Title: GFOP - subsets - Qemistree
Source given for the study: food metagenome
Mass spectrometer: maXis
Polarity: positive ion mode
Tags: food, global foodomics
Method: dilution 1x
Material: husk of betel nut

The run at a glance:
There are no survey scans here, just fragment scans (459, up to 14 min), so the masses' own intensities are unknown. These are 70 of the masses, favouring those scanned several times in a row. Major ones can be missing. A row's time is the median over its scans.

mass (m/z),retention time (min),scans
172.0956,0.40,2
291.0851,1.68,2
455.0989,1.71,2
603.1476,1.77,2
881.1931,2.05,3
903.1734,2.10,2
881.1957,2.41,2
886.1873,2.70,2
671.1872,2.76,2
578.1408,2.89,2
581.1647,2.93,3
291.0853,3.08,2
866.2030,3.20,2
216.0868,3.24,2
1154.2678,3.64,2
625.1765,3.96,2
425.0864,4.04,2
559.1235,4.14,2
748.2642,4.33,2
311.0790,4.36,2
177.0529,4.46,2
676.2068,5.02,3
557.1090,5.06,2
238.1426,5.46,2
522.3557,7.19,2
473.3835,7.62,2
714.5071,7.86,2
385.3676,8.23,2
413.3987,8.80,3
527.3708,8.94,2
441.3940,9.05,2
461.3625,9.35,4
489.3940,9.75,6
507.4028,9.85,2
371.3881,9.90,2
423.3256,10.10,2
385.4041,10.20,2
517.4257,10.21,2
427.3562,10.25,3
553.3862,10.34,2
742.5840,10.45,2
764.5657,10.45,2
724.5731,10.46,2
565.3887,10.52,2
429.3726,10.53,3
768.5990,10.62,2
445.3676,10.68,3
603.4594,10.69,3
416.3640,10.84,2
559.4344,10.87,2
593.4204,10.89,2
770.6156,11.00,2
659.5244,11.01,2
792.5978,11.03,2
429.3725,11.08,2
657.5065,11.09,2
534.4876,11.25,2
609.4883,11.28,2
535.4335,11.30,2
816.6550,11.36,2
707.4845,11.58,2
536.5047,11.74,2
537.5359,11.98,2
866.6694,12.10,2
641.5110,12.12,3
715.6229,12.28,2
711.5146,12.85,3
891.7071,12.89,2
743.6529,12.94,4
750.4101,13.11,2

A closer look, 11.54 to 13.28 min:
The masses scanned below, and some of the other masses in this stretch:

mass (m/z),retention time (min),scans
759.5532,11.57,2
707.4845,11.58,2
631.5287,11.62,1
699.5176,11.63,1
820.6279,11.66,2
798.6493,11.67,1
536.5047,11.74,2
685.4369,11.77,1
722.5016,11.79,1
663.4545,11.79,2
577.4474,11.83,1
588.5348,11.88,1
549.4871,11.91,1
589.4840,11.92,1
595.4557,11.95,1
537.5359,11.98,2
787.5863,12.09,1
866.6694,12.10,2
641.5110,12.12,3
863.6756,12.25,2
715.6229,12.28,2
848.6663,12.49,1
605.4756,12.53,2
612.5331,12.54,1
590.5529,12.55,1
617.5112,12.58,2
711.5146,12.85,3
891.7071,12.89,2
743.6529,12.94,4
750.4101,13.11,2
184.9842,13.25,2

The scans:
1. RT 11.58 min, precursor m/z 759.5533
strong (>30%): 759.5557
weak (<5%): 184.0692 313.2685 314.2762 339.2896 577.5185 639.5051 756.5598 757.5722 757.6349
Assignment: Ion formula probably C42H80O9P+.

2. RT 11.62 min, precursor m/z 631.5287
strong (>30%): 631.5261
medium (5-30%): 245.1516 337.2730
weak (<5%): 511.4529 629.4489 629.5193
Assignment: Ion formula probably C38H72NaO5+. Another ion of the same compound would help confirm this. Estimated probability 0.74.
Peak formulas, by exact mass:
  511.4529 C35H59O2+
  337.2730 C21H37O3+

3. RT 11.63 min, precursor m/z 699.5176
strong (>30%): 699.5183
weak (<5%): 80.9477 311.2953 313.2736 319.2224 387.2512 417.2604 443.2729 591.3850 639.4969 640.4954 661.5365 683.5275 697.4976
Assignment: Precursor loses C2H4O2 to 639.4969. Candidate ion formulas, none certain: C41H72NaO7+, score 0.16; C43H71O7+, score 0.16. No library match.

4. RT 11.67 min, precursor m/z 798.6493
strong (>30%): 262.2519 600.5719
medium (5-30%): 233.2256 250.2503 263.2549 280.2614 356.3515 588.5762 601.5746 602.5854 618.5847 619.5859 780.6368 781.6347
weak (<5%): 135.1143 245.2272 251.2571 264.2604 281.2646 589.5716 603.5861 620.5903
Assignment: C46H88NO9+; most likely C46H87NO9 as [M+H]+. No structure assigned. Estimated probability 0.92.
Peak formulas, by exact mass:
  780.6368 C46H86NO8+
  618.5847 C40H76NO3+
  602.5854 C40H76NO2+
  600.5719 C40H74NO2+
  356.3515 C22H46NO2+
  280.2614 C18H34NO+
  262.2519 C18H32N+
  250.2503 C17H32N+
  245.2272 C18H29+
  233.2256 C17H29+

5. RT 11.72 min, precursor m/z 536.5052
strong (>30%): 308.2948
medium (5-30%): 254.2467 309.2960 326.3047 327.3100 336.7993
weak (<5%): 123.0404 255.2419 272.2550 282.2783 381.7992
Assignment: C34H66NO3+; most likely C34H65NO3 as [M+H]+. No structure assigned. Estimated probability 0.79.
Peak formulas, by exact mass:
  326.3047 C20H40NO2+
  308.2948 C20H38NO+
  254.2467 C16H32NO+
Chance of each structure for C34H65NO3 [M+H]+:
  CCCCCCCCC=CCCCCCCCC(=O)NCCOC(=O)CCCCCCCCCCCCC (in silico) (0.12)
  2-(tetradecanoylamino)ethyl octadec-9-enoate, CCCCCCCCC=CCCCCCCCC(=O)OCCNC(=O)CCCCCCCCCCCCC (0.07)
  none of these (0.81)

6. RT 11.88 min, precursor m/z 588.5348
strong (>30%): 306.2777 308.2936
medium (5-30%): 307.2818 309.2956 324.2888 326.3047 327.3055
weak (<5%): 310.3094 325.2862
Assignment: C38H70NO3+; most likely C38H69NO3 as [M+H]+. No structure assigned. Estimated probability 0.84.
Peak formulas, by exact mass:
  326.3047 C20H40NO2+
  324.2888 C20H38NO2+
  310.3094 C20H40NO+
  308.2936 C20H38NO+
  306.2777 C20H36NO+
Chance of each structure for C38H69NO3 [M+H]+:
  CCCCCC=CCC=CCCCCCCCC(=O)NCCOC(=O)CCCCCCCC=CCCCCCCCC (in silico) (0.14)
  none of these (0.86)

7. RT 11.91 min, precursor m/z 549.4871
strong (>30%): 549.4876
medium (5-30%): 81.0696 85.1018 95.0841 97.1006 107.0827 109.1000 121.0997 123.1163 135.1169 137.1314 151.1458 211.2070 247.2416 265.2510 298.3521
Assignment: Ion formula probably C35H65O4+. Estimated probability 0.86.
Peak formulas, by exact mass:
  549.4876 C35H65O4+ precursor
  265.2510 C18H33O+
  247.2416 C18H31+
  151.1458 C11H19+
  137.1314 C10H17+
  135.1169 C10H15+
  123.1163 C9H15+
  121.0997 C9H13+
  109.1000 C8H13+
  97.1006 C7H13+
  95.0841 C7H11+
  85.1018 C6H13+
  81.0696 C6H9+

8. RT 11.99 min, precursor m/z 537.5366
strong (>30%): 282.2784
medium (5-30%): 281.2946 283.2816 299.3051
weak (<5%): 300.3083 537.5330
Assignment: Tentatively N-[2-(hexadecanoylamino)ethyl]hexadecanamide, CCCCCCCCCCCCCCCC(=O)NCCNC(=O)CCCCCCCCCCCCCCC or a related isomer (C34H68N2O2, [M+H]+). Estimated probability 0.68.
Peak formulas, by exact mass:
  537.5330 C34H69N2O2+ precursor
  299.3051 C18H39N2O+
  282.2784 C18H36NO+
  281.2946 C18H37N2+

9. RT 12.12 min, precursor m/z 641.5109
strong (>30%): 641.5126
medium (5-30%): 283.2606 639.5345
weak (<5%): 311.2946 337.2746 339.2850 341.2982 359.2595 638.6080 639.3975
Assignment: Ion formula probably C41H69O5+. Estimated probability 0.58.
Peak formulas, by exact mass:
  641.5126 C41H69O5+ precursor
  359.2595 C23H35O3+
  339.2850 C21H39O3+
  337.2746 C21H37O3+
  311.2946 C20H39O2+
  283.2606 C18H35O2+

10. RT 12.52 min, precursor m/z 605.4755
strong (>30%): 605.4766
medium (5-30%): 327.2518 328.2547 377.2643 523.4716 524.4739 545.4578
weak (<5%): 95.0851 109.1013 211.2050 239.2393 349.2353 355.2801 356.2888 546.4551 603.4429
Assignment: Ion formula probably C35H66NaO6+.
Peak formulas, by exact mass:
  605.4766 C35H66NaO6+ precursor
  545.4578 C35H61O4+
  377.2643 C21H38NaO4+
  349.2353 C19H34NaO4+
  211.2050 C14H27O+
  109.1013 C8H13+
  95.0851 C7H11+

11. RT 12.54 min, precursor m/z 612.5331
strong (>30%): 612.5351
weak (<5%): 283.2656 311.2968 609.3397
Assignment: The ion is C38H71NNaO3+. Another ion of the same compound would help confirm this.

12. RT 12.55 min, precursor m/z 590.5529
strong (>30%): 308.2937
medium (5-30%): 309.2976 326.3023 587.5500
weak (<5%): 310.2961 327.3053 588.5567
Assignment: Tentatively 2-[(9Z)-octadecenoylamino]ethyl (9Z)-octadecenoate, CCCCCCCCC=CCCCCCCCC(=O)NCCOC(=O)CCCCCCCC=CCCCCCCCC or a related isomer (C38H71NO3, [M+H]+). Estimated probability 0.61.
Peak formulas, by exact mass:
  326.3023 C20H40NO2+
  308.2937 C20H38NO+

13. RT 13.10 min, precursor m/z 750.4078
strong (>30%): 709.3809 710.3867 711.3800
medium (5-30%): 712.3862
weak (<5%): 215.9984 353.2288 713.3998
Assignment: Candidate ion formulas, none certain: C39H60NO13+, score 0.08. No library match.

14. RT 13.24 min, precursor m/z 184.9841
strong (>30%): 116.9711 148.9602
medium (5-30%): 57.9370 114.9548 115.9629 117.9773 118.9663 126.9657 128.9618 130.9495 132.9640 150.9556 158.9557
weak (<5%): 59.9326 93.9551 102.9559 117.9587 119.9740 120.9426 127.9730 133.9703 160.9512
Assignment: Reads as inorganic or metal-containing ion. Estimated probability 0.80.

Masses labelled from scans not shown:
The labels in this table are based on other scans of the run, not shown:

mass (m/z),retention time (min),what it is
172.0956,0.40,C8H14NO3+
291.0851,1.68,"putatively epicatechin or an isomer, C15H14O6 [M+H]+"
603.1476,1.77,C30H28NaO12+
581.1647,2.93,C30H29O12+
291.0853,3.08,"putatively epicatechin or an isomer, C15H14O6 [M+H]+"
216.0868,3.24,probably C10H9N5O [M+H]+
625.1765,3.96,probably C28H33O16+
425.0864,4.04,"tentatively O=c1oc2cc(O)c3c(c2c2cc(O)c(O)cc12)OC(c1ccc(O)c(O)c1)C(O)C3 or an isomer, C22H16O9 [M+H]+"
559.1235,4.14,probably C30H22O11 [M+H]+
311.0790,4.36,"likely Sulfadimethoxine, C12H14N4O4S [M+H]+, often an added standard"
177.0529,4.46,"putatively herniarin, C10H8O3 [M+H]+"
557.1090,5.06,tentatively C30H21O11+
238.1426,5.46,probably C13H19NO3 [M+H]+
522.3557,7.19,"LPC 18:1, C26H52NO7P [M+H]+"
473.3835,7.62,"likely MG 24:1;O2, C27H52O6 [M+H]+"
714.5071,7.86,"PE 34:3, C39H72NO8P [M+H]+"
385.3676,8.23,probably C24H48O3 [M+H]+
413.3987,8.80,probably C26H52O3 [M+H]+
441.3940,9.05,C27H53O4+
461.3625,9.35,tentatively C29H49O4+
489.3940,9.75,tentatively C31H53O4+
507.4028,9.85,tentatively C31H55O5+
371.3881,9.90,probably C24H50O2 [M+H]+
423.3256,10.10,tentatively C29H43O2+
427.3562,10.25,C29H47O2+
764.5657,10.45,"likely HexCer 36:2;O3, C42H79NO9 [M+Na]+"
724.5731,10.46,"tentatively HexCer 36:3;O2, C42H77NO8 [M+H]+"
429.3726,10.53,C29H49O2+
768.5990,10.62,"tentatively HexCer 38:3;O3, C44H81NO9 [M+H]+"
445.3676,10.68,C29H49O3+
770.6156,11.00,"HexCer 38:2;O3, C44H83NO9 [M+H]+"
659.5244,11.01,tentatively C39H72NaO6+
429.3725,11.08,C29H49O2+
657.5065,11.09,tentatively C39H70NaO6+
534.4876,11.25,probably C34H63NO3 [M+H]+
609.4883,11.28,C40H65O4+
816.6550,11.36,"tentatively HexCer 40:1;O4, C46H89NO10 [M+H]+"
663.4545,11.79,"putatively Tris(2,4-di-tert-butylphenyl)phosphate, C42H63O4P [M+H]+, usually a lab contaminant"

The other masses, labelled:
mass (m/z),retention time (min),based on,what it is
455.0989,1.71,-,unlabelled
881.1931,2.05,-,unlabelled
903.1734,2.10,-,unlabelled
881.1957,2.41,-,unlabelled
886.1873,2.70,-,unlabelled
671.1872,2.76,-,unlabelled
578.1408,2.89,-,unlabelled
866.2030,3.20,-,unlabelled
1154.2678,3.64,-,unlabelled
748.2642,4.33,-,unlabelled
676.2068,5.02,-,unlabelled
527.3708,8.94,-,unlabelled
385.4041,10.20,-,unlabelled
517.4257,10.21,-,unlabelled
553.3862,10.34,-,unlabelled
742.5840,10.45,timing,probably [M+H]+ of the molecule that gives 764.5657 (likely HexCer 36:2;O3)
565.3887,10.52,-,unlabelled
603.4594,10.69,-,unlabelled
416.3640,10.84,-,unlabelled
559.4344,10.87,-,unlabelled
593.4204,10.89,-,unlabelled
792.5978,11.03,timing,probably [M+Na]+ of the molecule that gives 770.6156 (HexCer 38:2;O3)
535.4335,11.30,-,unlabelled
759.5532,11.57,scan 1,tentatively C42H80O9P+
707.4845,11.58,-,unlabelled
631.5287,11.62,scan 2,tentatively C38H72NaO5+
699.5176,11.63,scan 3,unlabelled
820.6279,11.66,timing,probably [M+Na]+ of the molecule that gives 798.6493 (C46H87NO9)
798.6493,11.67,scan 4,probably C46H87NO9 [M+H]+
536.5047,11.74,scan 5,probably C34H65NO3 [M+H]+
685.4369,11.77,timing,"probably [M+Na]+ of the molecule that gives 663.4545 (putatively Tris(2,4-di-tert-butylphenyl)phosphate), usually a lab contaminant"
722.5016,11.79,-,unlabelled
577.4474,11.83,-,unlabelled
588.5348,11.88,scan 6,probably C38H69NO3 [M+H]+
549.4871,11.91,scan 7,tentatively C35H65O4+
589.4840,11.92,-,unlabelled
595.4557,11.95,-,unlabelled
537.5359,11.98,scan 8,"tentatively N-[2-(hexadecanoylamino)ethyl]hexadecanamide or an isomer, C34H68N2O2 [M+H]+, usually a lab contaminant"
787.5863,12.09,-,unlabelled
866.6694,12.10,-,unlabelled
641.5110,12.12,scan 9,tentatively C41H69O5+
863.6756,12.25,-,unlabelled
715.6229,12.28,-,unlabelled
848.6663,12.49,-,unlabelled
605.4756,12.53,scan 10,tentatively C35H66NaO6+
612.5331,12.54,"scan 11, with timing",probably [M+Na]+ of the molecule that gives 590.5529 (C38H71NO3)
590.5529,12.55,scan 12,"tentatively 2-[(9Z)-octadecenoylamino]ethyl (9Z)-octadecenoate or an isomer, C38H71NO3 [M+H]+"
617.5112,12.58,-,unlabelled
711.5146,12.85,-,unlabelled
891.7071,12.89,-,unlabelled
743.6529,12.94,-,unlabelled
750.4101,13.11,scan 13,unlabelled
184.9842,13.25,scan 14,probably an inorganic or metal-containing ion

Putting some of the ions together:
- At 10.45 min, 2 masses probably come from one molecule, likely HexCer 36:2;O3 (C42H79NO9): 764.5657 [M+Na]+ and 742.5840 [M+H]+.
- At 11.00 min, 2 masses probably come from one molecule, HexCer 38:2;O3 (C44H83NO9): 770.6156 [M+H]+ and 792.5978 [M+Na]+.
- At 11.67 min, 2 masses probably come from one molecule, C46H87NO9: 798.6493 [M+H]+ and 820.6279 [M+Na]+.
- At 11.79 min, 2 masses probably come from one molecule, putatively Tris(2,4-di-tert-butylphenyl)phosphate (C42H63O4P), usually a lab contaminant: 663.4545 [M+H]+ and 685.4369 [M+Na]+.
- At 12.55 min, 2 masses probably come from one molecule, tentatively 2-[(9Z)-octadecenoylamino]ethyl (9Z)-octadecenoate or an isomer (C38H71NO3): 590.5529 [M+H]+ and 612.5331 [M+Na]+.